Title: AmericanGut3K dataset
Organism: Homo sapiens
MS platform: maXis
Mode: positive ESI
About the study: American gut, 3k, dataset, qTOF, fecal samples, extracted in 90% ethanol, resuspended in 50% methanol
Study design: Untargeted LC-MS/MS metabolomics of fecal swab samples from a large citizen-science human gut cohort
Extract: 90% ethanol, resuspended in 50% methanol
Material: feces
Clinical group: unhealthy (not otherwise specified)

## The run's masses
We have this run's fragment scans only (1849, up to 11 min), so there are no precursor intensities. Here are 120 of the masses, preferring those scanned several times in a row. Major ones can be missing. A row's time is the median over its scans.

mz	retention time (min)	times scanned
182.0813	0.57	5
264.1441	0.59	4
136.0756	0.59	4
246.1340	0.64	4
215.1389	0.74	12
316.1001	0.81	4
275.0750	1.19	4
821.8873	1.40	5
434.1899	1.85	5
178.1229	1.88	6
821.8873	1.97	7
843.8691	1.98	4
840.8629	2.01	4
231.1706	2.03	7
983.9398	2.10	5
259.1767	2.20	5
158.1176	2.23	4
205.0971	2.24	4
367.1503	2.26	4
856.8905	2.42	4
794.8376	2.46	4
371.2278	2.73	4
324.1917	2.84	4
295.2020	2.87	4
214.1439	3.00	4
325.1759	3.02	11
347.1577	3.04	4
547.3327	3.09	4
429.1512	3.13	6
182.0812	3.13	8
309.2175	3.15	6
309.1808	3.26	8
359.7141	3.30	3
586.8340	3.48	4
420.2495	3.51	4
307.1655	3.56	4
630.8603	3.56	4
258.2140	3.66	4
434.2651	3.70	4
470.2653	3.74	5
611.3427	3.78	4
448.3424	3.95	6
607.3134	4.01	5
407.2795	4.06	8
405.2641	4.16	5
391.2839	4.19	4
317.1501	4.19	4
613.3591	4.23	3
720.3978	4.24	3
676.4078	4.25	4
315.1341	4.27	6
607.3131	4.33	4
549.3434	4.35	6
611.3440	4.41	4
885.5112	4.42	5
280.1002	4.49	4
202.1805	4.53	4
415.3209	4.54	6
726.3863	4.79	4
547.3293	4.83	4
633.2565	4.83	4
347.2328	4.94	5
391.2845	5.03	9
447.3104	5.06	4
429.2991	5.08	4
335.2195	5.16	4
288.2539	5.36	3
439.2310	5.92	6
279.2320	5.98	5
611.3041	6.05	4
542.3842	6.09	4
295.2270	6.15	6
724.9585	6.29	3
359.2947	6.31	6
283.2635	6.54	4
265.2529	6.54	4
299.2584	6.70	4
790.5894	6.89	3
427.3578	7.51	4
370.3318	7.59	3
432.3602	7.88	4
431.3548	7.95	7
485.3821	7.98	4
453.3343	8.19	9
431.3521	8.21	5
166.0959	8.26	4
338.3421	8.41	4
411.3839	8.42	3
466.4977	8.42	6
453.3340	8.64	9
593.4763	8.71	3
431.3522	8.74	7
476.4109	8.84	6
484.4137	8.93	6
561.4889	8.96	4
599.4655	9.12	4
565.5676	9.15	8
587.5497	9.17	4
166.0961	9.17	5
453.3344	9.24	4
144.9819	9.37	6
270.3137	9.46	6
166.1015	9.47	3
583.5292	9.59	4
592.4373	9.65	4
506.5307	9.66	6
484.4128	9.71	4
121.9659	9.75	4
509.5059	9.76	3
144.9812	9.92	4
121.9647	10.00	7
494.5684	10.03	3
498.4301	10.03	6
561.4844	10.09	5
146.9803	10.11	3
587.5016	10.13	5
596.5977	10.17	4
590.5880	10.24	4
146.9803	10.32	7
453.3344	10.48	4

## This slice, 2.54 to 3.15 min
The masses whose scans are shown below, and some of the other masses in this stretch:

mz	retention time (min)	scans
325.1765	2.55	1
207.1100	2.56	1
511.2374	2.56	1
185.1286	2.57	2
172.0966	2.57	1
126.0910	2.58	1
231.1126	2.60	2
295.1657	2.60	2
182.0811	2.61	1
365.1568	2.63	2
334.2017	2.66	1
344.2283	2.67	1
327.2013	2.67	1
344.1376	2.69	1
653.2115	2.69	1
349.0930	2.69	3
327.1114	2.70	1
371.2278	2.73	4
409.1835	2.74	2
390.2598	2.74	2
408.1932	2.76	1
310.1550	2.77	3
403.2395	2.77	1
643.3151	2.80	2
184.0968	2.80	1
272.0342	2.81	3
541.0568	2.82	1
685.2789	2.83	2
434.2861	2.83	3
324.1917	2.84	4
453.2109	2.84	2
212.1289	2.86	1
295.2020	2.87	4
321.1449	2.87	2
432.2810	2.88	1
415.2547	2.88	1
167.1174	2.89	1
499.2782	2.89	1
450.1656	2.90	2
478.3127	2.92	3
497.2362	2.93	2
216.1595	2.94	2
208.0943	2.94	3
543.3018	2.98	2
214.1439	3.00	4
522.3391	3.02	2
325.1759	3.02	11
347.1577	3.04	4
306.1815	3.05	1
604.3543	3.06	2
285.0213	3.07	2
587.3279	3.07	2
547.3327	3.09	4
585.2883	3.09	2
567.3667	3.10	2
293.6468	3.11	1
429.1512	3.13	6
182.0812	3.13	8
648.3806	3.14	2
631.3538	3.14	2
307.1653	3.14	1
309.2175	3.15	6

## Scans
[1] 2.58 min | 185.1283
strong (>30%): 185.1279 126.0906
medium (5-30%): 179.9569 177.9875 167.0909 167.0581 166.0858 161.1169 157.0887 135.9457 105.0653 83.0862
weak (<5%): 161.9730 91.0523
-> C9H17N2O2+; most likely C9H16N2O2 as [M+H]+. No structure assigned. (p = 0.81).
Peaks: 83.0862 C6H11+; 105.0653 C3H9N2O2+ loss of C6H8; 126.0906 C7H12NO+ loss of C2H5NO; 185.1279 precursor
Possible structures for C9H16N2O2 [M+H]+ (probability): N-[3-(2-oxopyrrolidin-1-yl)propyl]acetamide, CC(=O)NCCCN1CCCC1=O, p=0.16; other, p=0.84

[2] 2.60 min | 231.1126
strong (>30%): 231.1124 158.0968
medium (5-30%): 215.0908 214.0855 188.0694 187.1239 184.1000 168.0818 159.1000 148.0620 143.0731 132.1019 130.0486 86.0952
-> C13H15N2O2+; most likely C13H14N2O2 as [M+H]+. No structure assigned. (p = 0.81).
Peaks: 158.0968 C11H12N+ loss of C2H3NO2; 188.0694 C11H10NO2+ loss of C2H5N; 214.0855 C13H12NO2+ loss of NH3; 231.1124 precursor

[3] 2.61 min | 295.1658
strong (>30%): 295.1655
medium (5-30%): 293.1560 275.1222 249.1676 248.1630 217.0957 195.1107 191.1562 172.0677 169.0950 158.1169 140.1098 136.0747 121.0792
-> Tentative composition C15H23N2O4+. A better scan would help confirm this.

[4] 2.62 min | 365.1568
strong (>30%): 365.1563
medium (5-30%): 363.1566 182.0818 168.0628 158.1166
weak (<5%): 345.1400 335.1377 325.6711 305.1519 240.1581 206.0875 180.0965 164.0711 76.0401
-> Tentative composition C14H30KO8+. This ion alone may not settle the call.

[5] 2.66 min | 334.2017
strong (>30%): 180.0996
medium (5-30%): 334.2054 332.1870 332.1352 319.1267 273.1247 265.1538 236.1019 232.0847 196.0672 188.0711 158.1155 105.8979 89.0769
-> Tentative composition C19H28NO4+. Some main peaks are unassigned, so the spectrum may be mixed.

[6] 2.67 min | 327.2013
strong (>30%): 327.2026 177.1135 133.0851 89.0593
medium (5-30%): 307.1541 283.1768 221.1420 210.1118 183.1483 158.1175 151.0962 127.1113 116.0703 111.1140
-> Tentatively heptaethylene glycol, OCCOCCOCCOCCOCCOCCOCCO (C14H30O8, [M+H]+). (p = 0.58).
Peaks: 89.0593 C4H9O2+; 127.1113 C8H15O+; 133.0851 C6H13O3+; 151.0962 C6H15O4+; 327.2026 precursor
Possible structures for C14H30O8 [M+H]+ (probability): heptaethylene glycol, OCCOCCOCCOCCOCCOCCOCCO, p=0.58; other, p=0.42

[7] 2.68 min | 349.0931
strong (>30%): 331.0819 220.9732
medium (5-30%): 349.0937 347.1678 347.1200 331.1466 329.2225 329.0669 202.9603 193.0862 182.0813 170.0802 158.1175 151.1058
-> Precursor loses H2O to 331.0819.

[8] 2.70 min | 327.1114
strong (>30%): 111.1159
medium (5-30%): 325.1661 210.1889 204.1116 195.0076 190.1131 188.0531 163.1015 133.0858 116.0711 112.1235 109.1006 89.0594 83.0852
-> Low-mass fragments fit 133.0858 C6H13O3+, 116.0711 C5H10NO2+, 111.1159 C8H15+, 109.1006 C8H13+, 89.0594 C4H9O2+, 83.0852 C6H11+. Commonly read as 133.0858 (polyethylene glycol unit), though other structures fit.

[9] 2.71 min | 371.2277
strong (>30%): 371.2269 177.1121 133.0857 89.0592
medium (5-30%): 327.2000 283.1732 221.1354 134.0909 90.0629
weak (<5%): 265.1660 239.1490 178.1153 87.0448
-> Composition C16H35O9+; not identified further. (p = 0.99).
Peaks: 89.0592 C4H9O2+; 133.0857 C6H13O3+; 177.1121 C8H17O4+; 283.1732 C12H27O7+ loss of C4H8O2; 327.2000 C14H31O8+ loss of C2H4O; 371.2269 precursor

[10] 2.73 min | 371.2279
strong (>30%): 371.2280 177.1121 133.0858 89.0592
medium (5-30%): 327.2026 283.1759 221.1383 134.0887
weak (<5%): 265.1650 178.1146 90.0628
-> Composition C16H35O9+; not identified further. (p = 0.99).
Peaks: 89.0592 C4H9O2+; 133.0858 C6H13O3+; 177.1121 C8H17O4+; 221.1383 C10H21O5+; 283.1759 C12H27O7+ loss of C4H8O2; 371.2280 precursor

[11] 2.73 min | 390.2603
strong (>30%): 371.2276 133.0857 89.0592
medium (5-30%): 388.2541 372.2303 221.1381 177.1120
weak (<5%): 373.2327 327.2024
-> Low-mass fragments fit 133.0857 C6H13O3+, 89.0592 C4H9O2+. Commonly read as 133.0857 (polyethylene glycol unit), 89.0592 (polyethylene glycol unit), though other structures fit.

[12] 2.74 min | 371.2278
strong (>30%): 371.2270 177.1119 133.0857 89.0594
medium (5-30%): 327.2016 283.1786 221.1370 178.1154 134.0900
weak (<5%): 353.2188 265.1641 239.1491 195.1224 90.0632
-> Composition C16H35O9+; not identified further. (p = 0.99).
Peaks: 89.0594 C4H9O2+; 133.0857 C6H13O3+; 177.1119 C8H17O4+; 221.1370 C10H21O5+; 265.1641 C12H25O6+; 327.2016 C14H31O8+ loss of C2H4O; 371.2270 precursor

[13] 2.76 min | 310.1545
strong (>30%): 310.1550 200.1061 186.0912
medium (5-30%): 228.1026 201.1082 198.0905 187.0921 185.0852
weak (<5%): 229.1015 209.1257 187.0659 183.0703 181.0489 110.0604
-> C18H20N3O2+; most likely C18H19N3O2 as [M+H]+. No structure assigned. A better scan would help confirm this. (p = 0.89).
Peaks: 110.0604 C6H8NO+; 186.0912 C12H12NO+; 198.0905 C13H12NO+; 200.1061 C13H14NO+; 310.1550 precursor
Possible structures for C18H19N3O2 [M+H]+ (probability): Cc1nccn1CC1CCc2c(c3cccc(O)c3n2C)C1=O, p=0.17; Cc1nccn1CC1CCc2c(c3cc(O)ccc3n2C)C1=O, p=0.11; Cc1nccn1CC1CCc2c(c3ccc(O)cc3n2C)C1=O, p=0.11; other, p=0.61

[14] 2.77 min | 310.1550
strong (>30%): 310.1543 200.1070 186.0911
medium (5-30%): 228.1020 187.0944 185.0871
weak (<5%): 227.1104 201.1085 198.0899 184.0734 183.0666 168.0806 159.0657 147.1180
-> C18H20N3O2+; most likely C18H19N3O2 as [M+H]+. No structure assigned. A better scan would help confirm this. (p = 0.89).
Peaks: 168.0806 C12H10N+; 186.0911 C12H12NO+; 200.1070 C13H14NO+; 228.1020 C14H14NO2+ loss of C4H6N2; 310.1543 precursor
Possible structures for C18H19N3O2 [M+H]+ (probability): Cc1nccn1CC1CCc2c(c3cccc(O)c3n2C)C1=O, p=0.17; Cc1nccn1CC1CCc2c(c3cc(O)ccc3n2C)C1=O, p=0.11; Cc1nccn1CC1CCc2c(c3ccc(O)cc3n2C)C1=O, p=0.11; other, p=0.61

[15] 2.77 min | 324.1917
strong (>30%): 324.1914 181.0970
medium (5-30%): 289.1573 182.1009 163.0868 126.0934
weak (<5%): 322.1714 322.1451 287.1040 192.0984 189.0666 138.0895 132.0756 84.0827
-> C16H26N3O4+; most likely C16H25N3O4 as [M+H]+. No structure assigned. A better scan would help confirm this. (p = 0.72).
Peaks: 163.0868 C9H11N2O+; 181.0970 C9H13N2O2+; 324.1914 precursor

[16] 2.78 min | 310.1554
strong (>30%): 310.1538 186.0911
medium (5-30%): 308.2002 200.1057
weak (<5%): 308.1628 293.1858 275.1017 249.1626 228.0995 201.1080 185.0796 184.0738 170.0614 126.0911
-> C18H20N3O2+; most likely C18H19N3O2 as [M+H]+. No structure assigned. (p = 0.96).
Peaks: 126.0911 C7H12NO+; 186.0911 C12H12NO+; 200.1057 C13H14NO+; 310.1538 precursor
Possible structures for C18H19N3O2 [M+H]+ (probability): Cc1nccn1CC1CCc2c(c3cccc(O)c3n2C)C1=O, p=0.21; Cc1nccn1CC1CCc2c(c3cc(O)ccc3n2C)C1=O, p=0.14; Cc1nccn1CC1CCc2c(c3ccc(O)cc3n2C)C1=O, p=0.14; other, p=0.51

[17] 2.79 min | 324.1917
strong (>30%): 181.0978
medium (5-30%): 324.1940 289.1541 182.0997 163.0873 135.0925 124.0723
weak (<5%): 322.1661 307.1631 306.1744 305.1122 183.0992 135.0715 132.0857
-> Tentative composition C16H26N3O4+. (p = 0.59).
Peaks: 181.0978 C9H13N2O2+; 289.1541 C16H21N2O3+ loss of H2O + NH3; 324.1940 precursor

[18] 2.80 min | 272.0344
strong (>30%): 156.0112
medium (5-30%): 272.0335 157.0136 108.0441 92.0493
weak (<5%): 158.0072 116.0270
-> Low-mass fragments fit 108.0441 C6H6NO+, 92.0493 C6H6N+. Candidate ion formulas, none certain: C9H10N3O5S+ 0.15.

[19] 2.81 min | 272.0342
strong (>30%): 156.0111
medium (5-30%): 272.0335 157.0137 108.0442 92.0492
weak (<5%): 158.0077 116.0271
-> Low-mass fragments fit 108.0442 C6H6NO+, 92.0492 C6H6N+. Candidate ion formulas, none certain: C9H10N3O5S+ 0.24.

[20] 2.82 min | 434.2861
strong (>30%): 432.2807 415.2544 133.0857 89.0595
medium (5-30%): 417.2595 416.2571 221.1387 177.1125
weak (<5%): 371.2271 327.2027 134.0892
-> Low-mass fragments fit 133.0857 C6H13O3+, 89.0595 C4H9O2+. Commonly read as 133.0857 (polyethylene glycol unit), 89.0595 (polyethylene glycol unit), though other structures fit.

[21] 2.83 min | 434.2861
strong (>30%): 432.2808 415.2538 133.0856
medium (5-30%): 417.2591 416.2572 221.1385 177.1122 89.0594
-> Low-mass fragments fit 133.0856 C6H13O3+, 89.0594 C4H9O2+. Commonly read as 133.0856 (polyethylene glycol unit), 89.0594 (polyethylene glycol unit), though other structures fit.

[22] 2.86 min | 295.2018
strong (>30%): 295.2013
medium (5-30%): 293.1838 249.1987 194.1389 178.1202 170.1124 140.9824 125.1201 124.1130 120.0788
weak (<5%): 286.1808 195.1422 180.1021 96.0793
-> Tentative composition C16H27N2O3+. A better scan would help confirm this.

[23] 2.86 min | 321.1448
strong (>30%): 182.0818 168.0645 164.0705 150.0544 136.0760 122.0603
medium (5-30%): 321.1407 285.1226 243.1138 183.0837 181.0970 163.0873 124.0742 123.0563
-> Composition C16H21N2O5+; not identified further. A better scan would help confirm this. (p = 0.95).
Peaks: 122.0603 C7H8NO+; 136.0760 C8H10NO+; 150.0544 C8H8NO2+; 164.0705 C9H10NO2+; 168.0645 C8H10NO3+; 181.0970 C9H13N2O2+; 182.0818 C9H12NO3+; 285.1226 C16H17N2O3+ loss of 2 H2O; 321.1407 precursor

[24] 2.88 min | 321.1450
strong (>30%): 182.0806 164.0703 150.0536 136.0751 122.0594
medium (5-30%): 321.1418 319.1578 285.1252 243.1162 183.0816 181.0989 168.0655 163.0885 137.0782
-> Composition C16H21N2O5+; not identified further. A better scan would help confirm this. (p = 0.94).
Peaks: 122.0594 C7H8NO+; 136.0751 C8H10NO+; 164.0703 C9H10NO2+; 168.0655 C8H10NO3+; 182.0806 C9H12NO3+; 321.1418 precursor

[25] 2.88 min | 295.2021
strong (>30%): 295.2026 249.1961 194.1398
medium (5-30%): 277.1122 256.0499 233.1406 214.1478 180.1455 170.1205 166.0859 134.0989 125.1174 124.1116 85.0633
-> C16H27N2O3+; most likely C16H26N2O3 as [M+H]+. No structure assigned.

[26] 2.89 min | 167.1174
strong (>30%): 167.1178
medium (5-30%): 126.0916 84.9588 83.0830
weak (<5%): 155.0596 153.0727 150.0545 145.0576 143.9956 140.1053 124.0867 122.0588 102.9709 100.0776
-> Tentative composition C9H15N2O+. A better scan would help confirm this.

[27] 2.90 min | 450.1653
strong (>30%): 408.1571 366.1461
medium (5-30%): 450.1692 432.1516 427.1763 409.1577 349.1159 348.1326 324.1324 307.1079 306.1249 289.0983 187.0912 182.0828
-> Candidate ion formulas, none certain: C20H30NNaO7P+ 0.38.

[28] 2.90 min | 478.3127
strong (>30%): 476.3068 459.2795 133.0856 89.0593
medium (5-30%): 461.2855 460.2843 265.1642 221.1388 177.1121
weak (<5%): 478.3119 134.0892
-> Low-mass fragments fit 133.0856 C6H13O3+, 89.0593 C4H9O2+. Commonly read as 133.0856 (polyethylene glycol unit), 89.0593 (polyethylene glycol unit), though other structures fit.

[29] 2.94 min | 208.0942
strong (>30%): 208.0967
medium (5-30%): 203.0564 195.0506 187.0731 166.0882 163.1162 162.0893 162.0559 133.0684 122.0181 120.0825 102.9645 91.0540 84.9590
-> Precursor loses CH2O2 to 162.0893.

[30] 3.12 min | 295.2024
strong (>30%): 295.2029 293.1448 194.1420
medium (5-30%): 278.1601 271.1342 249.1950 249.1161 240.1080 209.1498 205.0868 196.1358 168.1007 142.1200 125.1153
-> Unassigned.

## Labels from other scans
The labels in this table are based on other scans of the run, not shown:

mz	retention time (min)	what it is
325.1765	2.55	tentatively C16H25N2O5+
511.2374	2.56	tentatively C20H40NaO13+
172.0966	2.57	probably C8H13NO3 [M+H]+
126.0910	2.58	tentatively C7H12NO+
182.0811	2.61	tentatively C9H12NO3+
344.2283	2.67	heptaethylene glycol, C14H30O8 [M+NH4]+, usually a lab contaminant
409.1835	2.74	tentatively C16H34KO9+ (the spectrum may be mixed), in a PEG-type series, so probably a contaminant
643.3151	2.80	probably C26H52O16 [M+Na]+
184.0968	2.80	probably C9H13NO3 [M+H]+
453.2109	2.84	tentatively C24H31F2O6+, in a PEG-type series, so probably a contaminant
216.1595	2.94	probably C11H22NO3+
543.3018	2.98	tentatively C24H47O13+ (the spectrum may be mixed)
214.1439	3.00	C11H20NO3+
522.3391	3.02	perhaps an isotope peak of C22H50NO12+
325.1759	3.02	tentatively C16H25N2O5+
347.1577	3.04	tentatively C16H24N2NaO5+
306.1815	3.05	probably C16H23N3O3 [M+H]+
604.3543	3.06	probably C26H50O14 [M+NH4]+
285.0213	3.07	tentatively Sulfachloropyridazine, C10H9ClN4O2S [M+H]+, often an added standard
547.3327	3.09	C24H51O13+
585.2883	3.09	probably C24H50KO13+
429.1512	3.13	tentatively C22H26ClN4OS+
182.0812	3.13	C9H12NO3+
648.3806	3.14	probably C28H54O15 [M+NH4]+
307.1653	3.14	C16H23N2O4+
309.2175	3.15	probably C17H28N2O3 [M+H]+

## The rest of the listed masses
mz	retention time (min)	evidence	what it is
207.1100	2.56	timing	probably [M+Na]+ of the molecule that gives 185.1286 (C9H16N2O2)
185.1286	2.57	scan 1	probably C9H16N2O2 [M+H]+
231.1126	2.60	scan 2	probably C13H14N2O2 [M+H]+
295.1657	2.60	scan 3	tentatively C15H23N2O4+
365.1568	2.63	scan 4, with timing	probably [M+K]+ of the molecule that gives 344.2283 (heptaethylene glycol), usually a lab contaminant
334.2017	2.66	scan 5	tentatively C19H28NO4+ (the spectrum may be mixed)
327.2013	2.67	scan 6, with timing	probably [M+H]+ of the molecule that gives 344.2283 (heptaethylene glycol), usually a lab contaminant
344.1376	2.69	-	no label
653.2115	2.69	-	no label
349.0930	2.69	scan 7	no label
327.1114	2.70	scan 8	no label
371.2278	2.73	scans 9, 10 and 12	C16H35O9+
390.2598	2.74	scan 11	no label
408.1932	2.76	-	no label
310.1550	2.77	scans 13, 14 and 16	probably C18H19N3O2 [M+H]+
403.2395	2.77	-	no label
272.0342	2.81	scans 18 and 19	no label
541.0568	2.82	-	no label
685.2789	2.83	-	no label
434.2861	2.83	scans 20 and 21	no label
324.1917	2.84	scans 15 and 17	probably C16H25N3O4 [M+H]+
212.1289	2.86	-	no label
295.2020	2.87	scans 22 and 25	probably C16H26N2O3 [M+H]+
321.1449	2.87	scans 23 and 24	probably C16H21N2O5+
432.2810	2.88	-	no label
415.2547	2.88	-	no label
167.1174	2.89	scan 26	tentatively C9H15N2O+
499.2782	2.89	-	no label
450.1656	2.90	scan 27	no label
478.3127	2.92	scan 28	no label
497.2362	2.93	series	likely a PEG-type polymer or detergent, one of a series 44.026 Da apart in neutral mass
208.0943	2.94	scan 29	no label
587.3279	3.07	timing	probably [M+H]+ of the molecule that gives 604.3543 (C26H50O14)
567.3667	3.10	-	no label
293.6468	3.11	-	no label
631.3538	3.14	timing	probably [M+H]+ of the molecule that gives 648.3806 (C28H54O15)

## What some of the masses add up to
- At 2.57 min, 2 masses probably come from one molecule, C9H16N2O2: 185.1286 [M+H]+ and 207.1100 [M+Na]+.
- At 2.67 min, 3 masses probably come from one molecule, heptaethylene glycol (C14H30O8), usually a lab contaminant: 344.2283 [M+NH4]+, 327.2013 [M+H]+ and 365.1568 [M+K]+.
- At 3.06 min, 2 masses probably come from one molecule, C26H50O14: 604.3543 [M+NH4]+ and 587.3279 [M+H]+.
- At 3.14 min, 2 masses probably come from one molecule, C28H54O15: 648.3806 [M+NH4]+ and 631.3538 [M+H]+.